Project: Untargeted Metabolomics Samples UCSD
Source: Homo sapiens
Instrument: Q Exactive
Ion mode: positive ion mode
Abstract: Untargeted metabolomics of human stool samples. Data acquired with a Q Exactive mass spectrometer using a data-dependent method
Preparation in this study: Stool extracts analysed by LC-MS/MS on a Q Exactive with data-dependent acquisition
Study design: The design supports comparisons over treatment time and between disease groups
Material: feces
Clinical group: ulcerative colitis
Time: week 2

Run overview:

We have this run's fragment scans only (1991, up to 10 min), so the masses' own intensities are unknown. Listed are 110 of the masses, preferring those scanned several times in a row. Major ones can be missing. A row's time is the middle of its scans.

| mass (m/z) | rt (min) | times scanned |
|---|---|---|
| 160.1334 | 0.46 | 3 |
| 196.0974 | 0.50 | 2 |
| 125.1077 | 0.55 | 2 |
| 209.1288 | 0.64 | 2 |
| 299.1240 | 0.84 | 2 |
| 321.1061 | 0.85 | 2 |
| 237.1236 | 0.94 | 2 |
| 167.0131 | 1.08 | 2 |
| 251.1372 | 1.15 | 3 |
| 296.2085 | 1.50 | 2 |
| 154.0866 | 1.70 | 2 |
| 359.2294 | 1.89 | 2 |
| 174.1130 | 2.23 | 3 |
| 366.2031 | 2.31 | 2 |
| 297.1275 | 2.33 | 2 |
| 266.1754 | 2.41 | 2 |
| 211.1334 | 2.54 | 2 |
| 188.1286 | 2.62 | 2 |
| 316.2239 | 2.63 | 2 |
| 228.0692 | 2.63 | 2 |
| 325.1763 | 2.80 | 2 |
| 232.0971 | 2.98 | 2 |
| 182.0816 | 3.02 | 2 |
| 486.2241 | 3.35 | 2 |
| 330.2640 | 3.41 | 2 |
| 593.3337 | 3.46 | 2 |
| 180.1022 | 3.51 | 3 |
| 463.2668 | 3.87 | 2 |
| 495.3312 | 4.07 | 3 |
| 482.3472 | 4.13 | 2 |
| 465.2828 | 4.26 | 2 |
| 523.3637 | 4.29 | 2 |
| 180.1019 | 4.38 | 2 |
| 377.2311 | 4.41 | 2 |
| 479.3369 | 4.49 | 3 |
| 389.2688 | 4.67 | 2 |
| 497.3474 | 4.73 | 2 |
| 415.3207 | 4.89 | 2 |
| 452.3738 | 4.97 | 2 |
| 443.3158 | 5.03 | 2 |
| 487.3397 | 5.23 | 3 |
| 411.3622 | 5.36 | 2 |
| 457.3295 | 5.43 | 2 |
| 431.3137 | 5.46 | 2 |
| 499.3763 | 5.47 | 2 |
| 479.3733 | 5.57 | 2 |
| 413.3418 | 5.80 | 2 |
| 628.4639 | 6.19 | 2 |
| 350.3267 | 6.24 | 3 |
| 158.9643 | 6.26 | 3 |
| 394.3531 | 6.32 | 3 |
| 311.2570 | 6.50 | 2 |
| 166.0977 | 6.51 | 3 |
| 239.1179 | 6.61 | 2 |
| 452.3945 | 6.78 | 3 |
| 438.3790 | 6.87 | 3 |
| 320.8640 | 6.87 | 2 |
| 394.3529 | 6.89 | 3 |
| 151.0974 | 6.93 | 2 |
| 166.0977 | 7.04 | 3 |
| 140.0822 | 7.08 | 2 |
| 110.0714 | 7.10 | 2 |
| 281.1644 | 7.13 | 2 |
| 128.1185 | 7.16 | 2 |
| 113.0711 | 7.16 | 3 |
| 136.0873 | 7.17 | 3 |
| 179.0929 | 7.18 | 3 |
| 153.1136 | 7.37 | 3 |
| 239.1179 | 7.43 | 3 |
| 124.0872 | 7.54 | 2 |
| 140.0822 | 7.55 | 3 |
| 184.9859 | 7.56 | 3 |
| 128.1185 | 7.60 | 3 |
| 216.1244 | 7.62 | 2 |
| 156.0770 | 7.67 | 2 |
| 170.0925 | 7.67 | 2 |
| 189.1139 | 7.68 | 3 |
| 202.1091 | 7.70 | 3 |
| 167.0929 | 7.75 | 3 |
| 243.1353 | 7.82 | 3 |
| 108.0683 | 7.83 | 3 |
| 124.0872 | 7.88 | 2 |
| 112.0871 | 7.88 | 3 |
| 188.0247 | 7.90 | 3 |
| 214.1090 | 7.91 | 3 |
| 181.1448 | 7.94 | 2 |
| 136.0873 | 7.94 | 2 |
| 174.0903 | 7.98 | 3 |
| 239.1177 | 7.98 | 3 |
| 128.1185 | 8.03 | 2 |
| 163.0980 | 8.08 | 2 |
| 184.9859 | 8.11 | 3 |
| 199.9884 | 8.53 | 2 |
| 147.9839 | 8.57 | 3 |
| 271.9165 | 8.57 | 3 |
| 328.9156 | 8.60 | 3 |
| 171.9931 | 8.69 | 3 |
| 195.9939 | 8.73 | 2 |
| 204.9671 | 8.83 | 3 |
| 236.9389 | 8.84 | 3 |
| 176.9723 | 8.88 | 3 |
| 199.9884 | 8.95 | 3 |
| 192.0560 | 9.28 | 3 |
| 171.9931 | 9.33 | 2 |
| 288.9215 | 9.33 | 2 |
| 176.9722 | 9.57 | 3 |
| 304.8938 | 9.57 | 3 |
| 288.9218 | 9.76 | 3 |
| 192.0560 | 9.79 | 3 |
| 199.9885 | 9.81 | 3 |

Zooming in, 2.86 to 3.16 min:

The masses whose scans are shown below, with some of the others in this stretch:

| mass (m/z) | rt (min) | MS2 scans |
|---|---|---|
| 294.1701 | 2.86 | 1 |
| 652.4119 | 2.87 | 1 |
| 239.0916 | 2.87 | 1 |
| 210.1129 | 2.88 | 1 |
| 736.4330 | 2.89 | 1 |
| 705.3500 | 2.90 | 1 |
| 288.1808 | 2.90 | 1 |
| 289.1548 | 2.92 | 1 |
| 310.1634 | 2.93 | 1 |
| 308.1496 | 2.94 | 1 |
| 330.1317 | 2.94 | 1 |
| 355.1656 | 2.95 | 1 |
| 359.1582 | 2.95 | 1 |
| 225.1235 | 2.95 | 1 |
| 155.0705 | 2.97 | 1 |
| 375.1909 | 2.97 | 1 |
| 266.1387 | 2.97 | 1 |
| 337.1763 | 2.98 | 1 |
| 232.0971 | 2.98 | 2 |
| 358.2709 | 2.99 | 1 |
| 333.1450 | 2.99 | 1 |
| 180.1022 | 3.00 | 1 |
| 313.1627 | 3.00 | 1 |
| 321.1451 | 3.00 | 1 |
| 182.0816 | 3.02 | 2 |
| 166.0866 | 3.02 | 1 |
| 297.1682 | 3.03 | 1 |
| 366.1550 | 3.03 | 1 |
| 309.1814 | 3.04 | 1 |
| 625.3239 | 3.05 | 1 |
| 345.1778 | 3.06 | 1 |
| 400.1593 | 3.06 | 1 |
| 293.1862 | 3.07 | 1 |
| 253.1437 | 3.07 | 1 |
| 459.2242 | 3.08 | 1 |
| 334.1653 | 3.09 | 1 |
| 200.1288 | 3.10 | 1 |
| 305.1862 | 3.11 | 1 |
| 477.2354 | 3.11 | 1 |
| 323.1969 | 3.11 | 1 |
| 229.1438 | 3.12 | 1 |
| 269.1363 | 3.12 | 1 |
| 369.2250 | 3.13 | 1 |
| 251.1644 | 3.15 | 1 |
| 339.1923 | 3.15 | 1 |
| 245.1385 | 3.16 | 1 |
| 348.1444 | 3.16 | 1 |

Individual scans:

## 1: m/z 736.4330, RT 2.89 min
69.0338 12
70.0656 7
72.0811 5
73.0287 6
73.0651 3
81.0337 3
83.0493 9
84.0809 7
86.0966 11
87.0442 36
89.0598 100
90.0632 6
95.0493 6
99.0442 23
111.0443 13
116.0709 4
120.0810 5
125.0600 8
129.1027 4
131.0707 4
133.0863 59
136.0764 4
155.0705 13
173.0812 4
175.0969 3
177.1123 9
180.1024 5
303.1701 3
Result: Ion C32H66NO17+, likely [M+NH4]+ of C32H62O17; structure open.
Peak formulas, by exact mass: 69.0338: C4H5O+; 73.0287: C3H5O2+; 83.0493: C5H7O+; 87.0442: C4H7O2+; 89.0598: C4H9O2+; 95.0493: C6H7O+; 99.0442: C5H7O2+; 111.0443: C6H7O2+; 125.0600: C7H9O2+; 131.0707: C6H11O3+; 133.0863: C6H13O3+; 155.0705: C8H11O3+; 173.0812: C8H13O4+; 177.1123: C8H17O4+; 180.1024: C10H14NO2+
Structure candidates for C32H62O17 [M+NH4]+, most likely first: OCCOCCOCCOCCOCCOCCOCCOC1COC2C(OCCOCCOCCOCCOCCOCCO)COC12 (in silico) (0.12); none of these (0.88)

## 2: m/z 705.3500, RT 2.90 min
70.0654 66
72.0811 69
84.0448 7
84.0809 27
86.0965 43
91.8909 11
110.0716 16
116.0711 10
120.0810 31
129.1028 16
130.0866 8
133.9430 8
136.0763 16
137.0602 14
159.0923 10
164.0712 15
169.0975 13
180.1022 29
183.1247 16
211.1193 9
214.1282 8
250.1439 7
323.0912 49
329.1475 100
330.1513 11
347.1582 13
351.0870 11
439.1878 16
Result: Low-mass fragments fit 169.0975 C8H13N2O2+, 159.0923 C10H11N2+, 137.0602 C8H9O2+, 136.0763 C8H10NO+, 130.0866 C6H12NO2+, 129.1028 C6H13N2O+, 120.0810 C8H10N+, 116.0711 C5H10NO2+, 110.0716 C5H8N3+, 86.0965 C5H12N+, 84.0809 C5H10N+, 84.0448 C4H6NO+, 72.0811 C4H10N+, 70.0654 C4H8N+. Possible markers: 136.0763 (tyrosine immonium), 120.0810 (phenylalanine immonium), 110.0716 (histidine immonium).

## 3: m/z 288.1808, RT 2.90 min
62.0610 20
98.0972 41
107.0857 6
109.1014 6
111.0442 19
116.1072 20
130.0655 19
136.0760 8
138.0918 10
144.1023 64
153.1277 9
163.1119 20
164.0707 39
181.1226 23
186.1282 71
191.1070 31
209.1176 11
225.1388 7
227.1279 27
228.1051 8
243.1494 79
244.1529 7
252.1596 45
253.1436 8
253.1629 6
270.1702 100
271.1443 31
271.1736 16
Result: Ion C14H26NO5+, likely [M+H]+ of C14H25NO5; structure open.
Peak formulas, by exact mass: 62.0610: C2H8NO+; 98.0972: C6H12N+; 107.0857: C8H11+; 109.1014: C8H13+; 111.0442: C6H7O2+; 116.1072: C6H14NO+; 130.0655: C9H8N+; 136.0760: C8H10NO+; 138.0918: C8H12NO+; 144.1023: C7H14NO2+; 153.1277: C10H17O+; 163.1119: C11H15O+; 181.1226: C11H17O2+; 186.1282: C13H16N+; 191.1070: C12H15O2+; 209.1176: C12H17O3+; 227.1279: C12H19O4+; 252.1596: C14H22NO3+; 253.1436: C14H21O4+; 270.1702: C14H24NO4+
Structure candidates for C14H25NO5 [M+H]+, most likely first: O=C(O)CCCCCCCC(=O)CCC(=O)NCCO (0.16); none of these (0.84)

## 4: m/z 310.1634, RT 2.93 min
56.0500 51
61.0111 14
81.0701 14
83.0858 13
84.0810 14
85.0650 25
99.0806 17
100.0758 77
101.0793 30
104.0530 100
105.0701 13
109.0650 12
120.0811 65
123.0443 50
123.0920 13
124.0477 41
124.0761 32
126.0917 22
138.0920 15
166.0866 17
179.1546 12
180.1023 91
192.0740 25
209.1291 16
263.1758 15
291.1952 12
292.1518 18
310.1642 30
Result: Appears at about the same time as scan 3, and the two masses fit one molecule, C14H25NO5, as [M+H]+ there and [M+Na]+ here. So this ion is probably C14H25NNaO5+.
Peak formulas, by exact mass: 56.0500: C3H6N+; 81.0701: C6H9+; 83.0858: C6H11+; 84.0810: C5H10N+; 85.0650: C5H9O+; 99.0806: C6H11O+; 100.0758: C5H10NO+; 105.0701: C8H9+; 109.0650: C7H9O+; 120.0811: C8H10N+; 123.0443: C7H7O2+; 124.0761: C7H10NO+; 126.0917: C7H12NO+; 138.0920: C8H12NO+; 166.0866: C9H12NO2+; 180.1023: C10H14NO2+; 292.1518: C14H23NNaO4+; 310.1642: C14H25NNaO5+ (precursor)

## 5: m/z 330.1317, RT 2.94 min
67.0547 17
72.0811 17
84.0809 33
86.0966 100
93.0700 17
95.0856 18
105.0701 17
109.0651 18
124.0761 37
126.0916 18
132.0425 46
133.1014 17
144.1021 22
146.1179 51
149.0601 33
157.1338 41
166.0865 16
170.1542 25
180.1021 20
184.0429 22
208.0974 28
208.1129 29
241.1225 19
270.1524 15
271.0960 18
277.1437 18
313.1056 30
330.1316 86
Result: Ion formula probably C16H21NNaO5+.
Peak formulas, by exact mass: 67.0547: C5H7+; 72.0811: C4H10N+; 84.0809: C5H10N+; 86.0966: C5H12N+; 93.0700: C7H9+; 95.0856: C7H11+; 105.0701: C8H9+; 109.0651: C7H9O+; 124.0761: C7H10NO+; 126.0916: C7H12NO+; 132.0425: C6H7NNaO+; 133.1014: C10H13+; 144.1021: C7H14NO2+; 146.1179: C7H16NO2+; 149.0601: C9H9O2+; 166.0865: C9H12NO2+; 180.1021: C10H14NO2+; 208.0974: C11H14NO3+; 208.1129: C15H14N+; 241.1225: C16H17O2+; 271.0960: C16H15O4+; 277.1437: C16H21O4+; 313.1056: C16H18NaO5+; 330.1316: C16H21NNaO5+ (precursor)

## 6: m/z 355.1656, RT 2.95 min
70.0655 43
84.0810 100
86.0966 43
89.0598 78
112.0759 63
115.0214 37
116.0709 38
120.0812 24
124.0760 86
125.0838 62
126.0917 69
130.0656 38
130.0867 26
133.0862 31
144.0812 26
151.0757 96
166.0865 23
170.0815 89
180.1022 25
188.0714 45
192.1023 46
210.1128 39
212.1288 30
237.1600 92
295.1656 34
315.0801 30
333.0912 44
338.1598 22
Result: Candidate ion formulas, none certain: C20H23N2O4+, score 0.76. The first would be C20H22N2O4 as [M+H]+. Under C20H23N2O4+: fragments: 212.1288 C11H18NO3+, 210.1128 C11H16NO3+, 192.1023 C11H14NO2+, 188.0714 C11H10NO2+, 180.1022 C10H14NO2+, 170.0815 C8H12NO3+, 166.0865 C9H12NO2+, 151.0757 C9H11O2+, 144.0812 C10H10N+, 130.0867 C6H12NO2+, 130.0656 C9H8N+, 126.0917 C7H12NO+, 124.0760 C7H10NO+, 120.0812 C8H10N+, 116.0709 C5H10NO2+, 112.0759 C6H10NO+, 86.0966 C5H12N+, 84.0810 C5H10N+, 70.0655 C4H8N+.

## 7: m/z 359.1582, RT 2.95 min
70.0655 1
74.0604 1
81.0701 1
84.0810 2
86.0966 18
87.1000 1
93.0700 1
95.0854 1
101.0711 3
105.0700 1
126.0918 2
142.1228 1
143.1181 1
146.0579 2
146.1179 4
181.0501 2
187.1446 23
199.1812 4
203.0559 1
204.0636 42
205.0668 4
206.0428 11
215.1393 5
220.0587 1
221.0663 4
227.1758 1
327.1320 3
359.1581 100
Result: Ion C17H24N2NaO5+, likely [M+Na]+ of C17H24N2O5; structure open. A better scan would help confirm this.
Peak formulas, by exact mass: 84.0810: C5H10N+; 86.0966: C5H12N+; 101.0711: C4H9N2O+; 126.0918: C7H12NO+; 146.0579: C7H9NNaO+; 146.1179: C7H16NO2+; 187.1446: C9H19N2O2+; 204.0636: C9H11NNaO3+; 206.0428: C8H9NNaO4+; 215.1393: C10H19N2O3+; 327.1320: C16H20N2NaO4+; 359.1581: C17H24N2NaO5+ (precursor)

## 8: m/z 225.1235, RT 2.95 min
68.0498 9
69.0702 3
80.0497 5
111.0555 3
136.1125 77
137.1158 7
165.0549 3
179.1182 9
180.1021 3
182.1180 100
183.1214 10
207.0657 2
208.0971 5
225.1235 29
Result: Ion C11H17N2O3+, likely [M+H]+ of C11H16N2O3; structure open. Likely class: Carboxylic acids and derivatives.
Peak formulas, by exact mass: 68.0498: C4H6N+; 80.0497: C5H6N+; 136.1125: C9H14N+; 179.1182: C10H15N2O+; 182.1180: C10H16NO2+; 208.0971: C11H14NO3+; 225.1235: C11H17N2O3+ (precursor)

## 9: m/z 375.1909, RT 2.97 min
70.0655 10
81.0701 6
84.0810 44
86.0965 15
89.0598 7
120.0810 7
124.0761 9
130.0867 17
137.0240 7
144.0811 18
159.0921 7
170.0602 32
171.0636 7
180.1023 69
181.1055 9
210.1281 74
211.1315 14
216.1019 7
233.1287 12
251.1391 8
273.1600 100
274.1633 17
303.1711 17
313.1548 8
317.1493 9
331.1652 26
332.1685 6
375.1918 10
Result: Ion formula probably C20H27N2O5+.
Peak formulas, by exact mass: 70.0655: C4H8N+; 81.0701: C6H9+; 84.0810: C5H10N+; 86.0965: C5H12N+; 120.0810: C8H10N+; 124.0761: C7H10NO+; 130.0867: C6H12NO2+; 137.0240: C7H5O3+; 144.0811: C10H10N+; 159.0921: C10H11N2+; 170.0602: C11H8NO+; 180.1023: C10H14NO2+; 210.1281: C15H16N+; 216.1019: C13H14NO2+; 233.1287: C13H17N2O2+; 251.1391: C13H19N2O3+; 273.1600: C16H21N2O2+; 303.1711: C17H23N2O3+; 313.1548: C18H21N2O3+; 317.1493: C17H21N2O4+; 331.1652: C18H23N2O4+; 375.1918: C20H27N2O5+ (precursor)

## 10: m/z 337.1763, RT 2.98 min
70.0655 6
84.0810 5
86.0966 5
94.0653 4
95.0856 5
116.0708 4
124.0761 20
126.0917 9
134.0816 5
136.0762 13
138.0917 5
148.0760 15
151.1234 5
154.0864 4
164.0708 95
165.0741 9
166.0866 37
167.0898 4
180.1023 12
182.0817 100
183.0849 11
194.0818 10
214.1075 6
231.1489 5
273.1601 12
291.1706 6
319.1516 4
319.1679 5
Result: Elutes with scan 7, and the two masses fit one molecule, C17H24N2O5, as [M+Na]+ there and [M+H]+ here. That would make the ion C17H25N2O5+.
Peak formulas, by exact mass: 70.0655: C4H8N+; 84.0810: C5H10N+; 86.0966: C5H12N+; 95.0856: C7H11+; 116.0708: C5H10NO2+; 124.0761: C7H10NO+; 126.0917: C7H12NO+; 134.0816: C5H12NO3+; 136.0762: C8H10NO+; 138.0917: C8H12NO+; 148.0760: C9H10NO+; 151.1234: C9H15N2+; 164.0708: C9H10NO2+; 166.0866: C9H12NO2+; 180.1023: C10H14NO2+; 182.0817: C9H12NO3+; 194.0818: C10H12NO3+; 214.1075: C10H16NO4+; 231.1489: C14H19N2O+; 273.1601: C16H21N2O2+; 291.1706: C16H23N2O3+

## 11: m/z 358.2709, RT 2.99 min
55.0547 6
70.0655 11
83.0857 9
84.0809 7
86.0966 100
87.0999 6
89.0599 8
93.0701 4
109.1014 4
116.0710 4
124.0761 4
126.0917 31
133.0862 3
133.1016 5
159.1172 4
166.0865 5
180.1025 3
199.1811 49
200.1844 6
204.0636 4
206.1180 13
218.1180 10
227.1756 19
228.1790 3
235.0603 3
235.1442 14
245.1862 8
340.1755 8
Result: [M+H]+ of C18H35N3O4; a weak lead is Leu-Leu-Ile, CCC(C)C(NC(=O)C(CC(C)C)NC(=O)C(N)CC(C)C)C(=O)O or something close to it.
Peak formulas, by exact mass: 55.0547: C4H7+; 70.0655: C4H8N+; 83.0857: C6H11+; 84.0809: C5H10N+; 86.0966: C5H12N+; 109.1014: C8H13+; 126.0917: C7H12NO+; 133.1016: C10H13+; 159.1172: C12H15+; 166.0865: C9H12NO2+; 199.1811: C11H23N2O+; 227.1756: C12H23N2O2+; 245.1862: C12H25N2O3+

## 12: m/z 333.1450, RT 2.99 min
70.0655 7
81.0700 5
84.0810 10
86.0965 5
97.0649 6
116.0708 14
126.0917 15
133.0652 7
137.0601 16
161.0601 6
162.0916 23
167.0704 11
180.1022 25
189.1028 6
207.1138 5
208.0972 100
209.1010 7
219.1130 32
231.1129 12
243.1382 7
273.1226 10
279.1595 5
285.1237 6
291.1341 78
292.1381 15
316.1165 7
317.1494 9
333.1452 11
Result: Ion C17H21N2O5+, likely [M+H]+ of C17H20N2O5; structure open. A better scan would help confirm this.
Peak formulas, by exact mass: 70.0655: C4H8N+; 81.0700: C6H9+; 84.0810: C5H10N+; 86.0965: C5H12N+; 97.0649: C6H9O+; 116.0708: C5H10NO2+; 126.0917: C7H12NO+; 133.0652: C9H9O+; 137.0601: C8H9O2+; 161.0601: C10H9O2+; 162.0916: C10H12NO+; 167.0704: C9H11O3+; 180.1022: C10H14NO2+; 189.1028: C11H13N2O+; 207.1138: C11H15N2O2+; 208.0972: C11H14NO3+; 219.1130: C12H15N2O2+; 231.1129: C13H15N2O2+; 243.1382: C16H19O2+; 285.1237: C16H17N2O3+; 291.1341: C15H19N2O4+; 333.1452: C17H21N2O5+ (precursor)

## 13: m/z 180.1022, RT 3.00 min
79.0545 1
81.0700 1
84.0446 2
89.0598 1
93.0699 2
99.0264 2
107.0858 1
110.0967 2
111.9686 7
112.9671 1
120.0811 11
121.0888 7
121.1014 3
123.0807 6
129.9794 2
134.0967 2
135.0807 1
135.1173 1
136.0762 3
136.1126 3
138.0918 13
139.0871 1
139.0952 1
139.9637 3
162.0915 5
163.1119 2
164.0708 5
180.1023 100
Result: Composition C10H14NO2+; not identified further. A better scan would help confirm this.
Peak formulas, by exact mass: 79.0545: C6H7+; 81.0700: C6H9+; 84.0446: C4H6NO+; 93.0699: C7H9+; 107.0858: C8H11+; 110.0967: C7H12N+; 120.0811: C8H10N+; 121.0888: C8H11N+•; 121.1014: C9H13+; 123.0807: C8H11O+; 134.0967: C9H12N+; 135.0807: C9H11O+; 136.0762: C8H10NO+; 136.1126: C9H14N+; 138.0918: C8H12NO+; 162.0915: C10H12NO+; 164.0708: C9H10NO2+; 180.1023: C10H14NO2+ (precursor)

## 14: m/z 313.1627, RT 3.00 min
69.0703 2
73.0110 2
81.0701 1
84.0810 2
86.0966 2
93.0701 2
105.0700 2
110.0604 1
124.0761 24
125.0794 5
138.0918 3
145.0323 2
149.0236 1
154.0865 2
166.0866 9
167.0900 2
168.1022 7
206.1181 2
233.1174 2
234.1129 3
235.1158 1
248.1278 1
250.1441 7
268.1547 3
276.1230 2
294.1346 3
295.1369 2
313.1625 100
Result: Low-mass fragments fit 154.0865 C8H12NO2+, 138.0918 C8H12NO+, 124.0761 C7H10NO+, 110.0604 C6H8NO+, 105.0700 C8H9+, 93.0701 C7H9+, 86.0966 C5H12N+, 84.0810 C5H10N+, 81.0701 C6H9+, 69.0703 C5H9+.

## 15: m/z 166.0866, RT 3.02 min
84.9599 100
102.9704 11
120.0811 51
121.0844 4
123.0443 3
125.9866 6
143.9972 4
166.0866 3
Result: Ion C9H12NO2+, likely [M+H]+ of C9H11NO2; structure open. Some main peaks are unassigned, so the spectrum may be mixed.

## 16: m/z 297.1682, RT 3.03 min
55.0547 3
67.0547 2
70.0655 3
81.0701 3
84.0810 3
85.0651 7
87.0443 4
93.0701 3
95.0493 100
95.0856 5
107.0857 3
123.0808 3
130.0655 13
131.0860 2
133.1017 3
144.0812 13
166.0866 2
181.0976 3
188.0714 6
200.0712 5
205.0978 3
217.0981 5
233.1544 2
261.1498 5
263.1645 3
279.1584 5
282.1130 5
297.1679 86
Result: Low-mass fragments fit 144.0812 C10H10N+, 130.0655 C9H8N+, 95.0493 C6H7O+, 85.0651 C5H9O+.

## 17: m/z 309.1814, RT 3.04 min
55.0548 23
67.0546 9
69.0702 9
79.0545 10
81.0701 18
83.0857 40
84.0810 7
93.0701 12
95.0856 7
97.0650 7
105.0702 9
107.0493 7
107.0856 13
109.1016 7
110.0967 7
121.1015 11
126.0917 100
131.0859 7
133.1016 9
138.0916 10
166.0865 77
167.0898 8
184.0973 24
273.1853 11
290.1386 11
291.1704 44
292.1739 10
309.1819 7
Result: Ion formula probably C14H30O5P+. The call may need more than this one scan.

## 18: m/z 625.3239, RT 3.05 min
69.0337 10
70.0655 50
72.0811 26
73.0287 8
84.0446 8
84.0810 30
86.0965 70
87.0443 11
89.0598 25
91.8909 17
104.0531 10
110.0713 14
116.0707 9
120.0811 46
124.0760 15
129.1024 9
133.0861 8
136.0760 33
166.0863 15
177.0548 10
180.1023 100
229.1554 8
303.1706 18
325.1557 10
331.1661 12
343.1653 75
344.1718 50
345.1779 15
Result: Ion formula probably C33H45N4O8+. The call may need more than this one scan.
Peak formulas, by exact mass: 69.0337: C4H5O+; 70.0655: C4H8N+; 72.0811: C4H10N+; 73.0287: C3H5O2+; 84.0446: C4H6NO+; 84.0810: C5H10N+; 86.0965: C5H12N+; 87.0443: C4H7O2+; 110.0713: C5H8N3+; 116.0707: C5H10NO2+; 120.0811: C8H10N+; 124.0760: C7H10NO+; 129.1024: C6H13N2O+; 136.0760: C8H10NO+; 166.0863: C9H12NO2+; 177.0548: C10H9O3+; 180.1023: C10H14NO2+; 229.1554: C11H21N2O3+; 303.1706: C17H23N2O3+; 325.1557: C19H21N2O3+; 331.1661: C18H23N2O4+; 343.1653: C19H23N2O4+; 344.1718: C16H26NO7+

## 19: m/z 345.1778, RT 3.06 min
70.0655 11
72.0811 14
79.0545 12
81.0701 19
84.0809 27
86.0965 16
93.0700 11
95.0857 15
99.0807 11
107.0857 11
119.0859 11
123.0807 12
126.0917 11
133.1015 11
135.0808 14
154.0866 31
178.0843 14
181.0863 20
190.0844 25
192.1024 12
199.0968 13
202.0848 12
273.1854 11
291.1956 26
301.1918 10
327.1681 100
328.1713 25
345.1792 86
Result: Ion formula probably C14H25N4O6+. The call may need more than this one scan.
Peak formulas, by exact mass: 70.0655: C4H8N+; 72.0811: C4H10N+; 79.0545: C6H7+; 81.0701: C6H9+; 84.0809: C5H10N+; 86.0965: C5H12N+; 93.0700: C7H9+; 95.0857: C7H11+; 99.0807: C6H11O+; 107.0857: C8H11+; 119.0859: C9H11+; 123.0807: C8H11O+; 126.0917: C7H12NO+; 133.1015: C10H13+; 135.0808: C9H11O+; 154.0866: C8H12NO2+; 181.0863: C10H13O3+; 192.1024: C11H14NO2+; 199.0968: C10H15O4+; 327.1681: C14H23N4O5+; 345.1792: C14H25N4O6+ (precursor)

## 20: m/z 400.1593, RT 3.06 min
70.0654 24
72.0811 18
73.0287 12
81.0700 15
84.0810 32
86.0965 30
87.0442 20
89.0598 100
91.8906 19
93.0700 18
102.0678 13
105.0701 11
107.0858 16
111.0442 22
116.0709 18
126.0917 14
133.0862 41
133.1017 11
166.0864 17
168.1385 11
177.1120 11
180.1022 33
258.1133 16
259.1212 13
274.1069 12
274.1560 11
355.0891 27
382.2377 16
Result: Low-mass fragments fit 168.1385 C10H18NO+, 133.1017 C10H13+, 133.0862 C6H13O3+, 126.0917 C7H12NO+, 116.0709 C5H10NO2+, 111.0442 C6H7O2+, 107.0858 C8H11+, 105.0701 C8H9+, 93.0700 C7H9+, 89.0598 C4H9O2+, 87.0442 C4H7O2+, 86.0965 C5H12N+, 84.0810 C5H10N+, 81.0700 C6H9+, 73.0287 C3H5O2+, 72.0811 C4H10N+, 70.0654 C4H8N+. Possible markers: 133.0862 (polyethylene glycol unit), 89.0598 (polyethylene glycol unit), 86.0965 (leucine or isoleucine immonium). Candidate ion formulas, none certain: C18H26NO9+, score 0.21.

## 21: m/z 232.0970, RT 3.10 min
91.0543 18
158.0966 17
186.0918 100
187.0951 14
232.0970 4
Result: Ion C13H14NO3+, likely [M+H]+ of C13H13NO3; structure open.
Peak formulas, by exact mass: 91.0543: C7H7+; 158.0966: C11H12N+; 186.0918: C12H12NO+; 232.0970: C13H14NO3+ (precursor)

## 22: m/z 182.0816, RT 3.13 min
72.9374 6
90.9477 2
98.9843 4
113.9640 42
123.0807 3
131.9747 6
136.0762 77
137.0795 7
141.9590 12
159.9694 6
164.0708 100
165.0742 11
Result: Ion C9H12NO3+, likely [M+H]+ of C9H11NO3; structure open.
Peak formulas, by exact mass: 136.0762: C8H10NO+; 164.0708: C9H10NO2+

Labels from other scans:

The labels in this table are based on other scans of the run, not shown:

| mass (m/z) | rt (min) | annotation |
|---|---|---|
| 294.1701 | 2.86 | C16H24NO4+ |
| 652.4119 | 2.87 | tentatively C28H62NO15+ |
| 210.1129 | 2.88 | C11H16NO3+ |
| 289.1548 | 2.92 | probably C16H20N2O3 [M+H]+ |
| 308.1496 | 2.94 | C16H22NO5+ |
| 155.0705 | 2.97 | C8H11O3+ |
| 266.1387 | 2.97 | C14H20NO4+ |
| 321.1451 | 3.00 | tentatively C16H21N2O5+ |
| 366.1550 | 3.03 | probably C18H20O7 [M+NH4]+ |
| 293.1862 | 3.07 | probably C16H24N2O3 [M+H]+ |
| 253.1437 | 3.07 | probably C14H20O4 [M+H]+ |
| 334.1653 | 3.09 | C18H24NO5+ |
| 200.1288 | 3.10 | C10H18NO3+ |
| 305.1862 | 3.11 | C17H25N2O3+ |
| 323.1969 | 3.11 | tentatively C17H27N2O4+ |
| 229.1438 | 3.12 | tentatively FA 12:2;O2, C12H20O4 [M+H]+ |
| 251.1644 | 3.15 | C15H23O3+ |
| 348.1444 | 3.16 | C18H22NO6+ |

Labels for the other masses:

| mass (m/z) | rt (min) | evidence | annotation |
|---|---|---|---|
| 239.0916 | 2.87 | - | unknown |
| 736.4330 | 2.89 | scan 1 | probably C32H62O17 [M+NH4]+, in a PEG-type series, so probably a contaminant |
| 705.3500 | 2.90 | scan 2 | unknown |
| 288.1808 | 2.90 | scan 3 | probably C14H25NO5 [M+H]+ |
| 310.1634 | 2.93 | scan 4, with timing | probably [M+Na]+ of the molecule that gives 288.1808 (C14H25NO5) |
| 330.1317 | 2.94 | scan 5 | tentatively C16H21NNaO5+ |
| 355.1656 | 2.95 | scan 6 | unknown |
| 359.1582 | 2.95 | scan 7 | probably C17H24N2O5 [M+Na]+ |
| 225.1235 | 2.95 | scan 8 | probably C11H16N2O3 [M+H]+ |
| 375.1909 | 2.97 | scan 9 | tentatively C20H27N2O5+ |
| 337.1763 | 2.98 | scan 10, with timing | probably [M+H]+ of the molecule that gives 359.1582 (C17H24N2O5) |
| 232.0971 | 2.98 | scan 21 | probably C13H13NO3 [M+H]+ |
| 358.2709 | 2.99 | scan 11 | tentatively Leu-Leu-Ile or an isomer, C18H35N3O4 [M+H]+ |
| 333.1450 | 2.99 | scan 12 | probably C17H20N2O5 [M+H]+ |
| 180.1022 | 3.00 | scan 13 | probably C10H14NO2+ |
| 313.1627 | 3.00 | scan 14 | unknown |
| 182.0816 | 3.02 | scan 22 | probably C9H11NO3 [M+H]+ |
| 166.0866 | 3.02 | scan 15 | probably C9H11NO2 [M+H]+ (the spectrum may be mixed) |
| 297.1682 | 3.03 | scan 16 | unknown |
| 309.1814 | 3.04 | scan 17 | tentatively C14H30O5P+ |
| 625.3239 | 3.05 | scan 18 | tentatively C33H45N4O8+ |
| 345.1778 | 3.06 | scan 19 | tentatively C14H25N4O6+ |
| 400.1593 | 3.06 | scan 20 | unknown |
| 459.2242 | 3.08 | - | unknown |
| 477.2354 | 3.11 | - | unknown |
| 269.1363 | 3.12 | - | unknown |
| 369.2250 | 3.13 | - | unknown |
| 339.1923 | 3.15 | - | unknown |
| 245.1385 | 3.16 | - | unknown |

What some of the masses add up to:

- At 2.90 min, 2 masses probably come from one molecule, C14H25NO5: 288.1808 [M+H]+ and 310.1634 [M+Na]+.
- At 2.95 min, 2 masses probably come from one molecule, C17H24N2O5: 359.1582 [M+Na]+ and 337.1763 [M+H]+.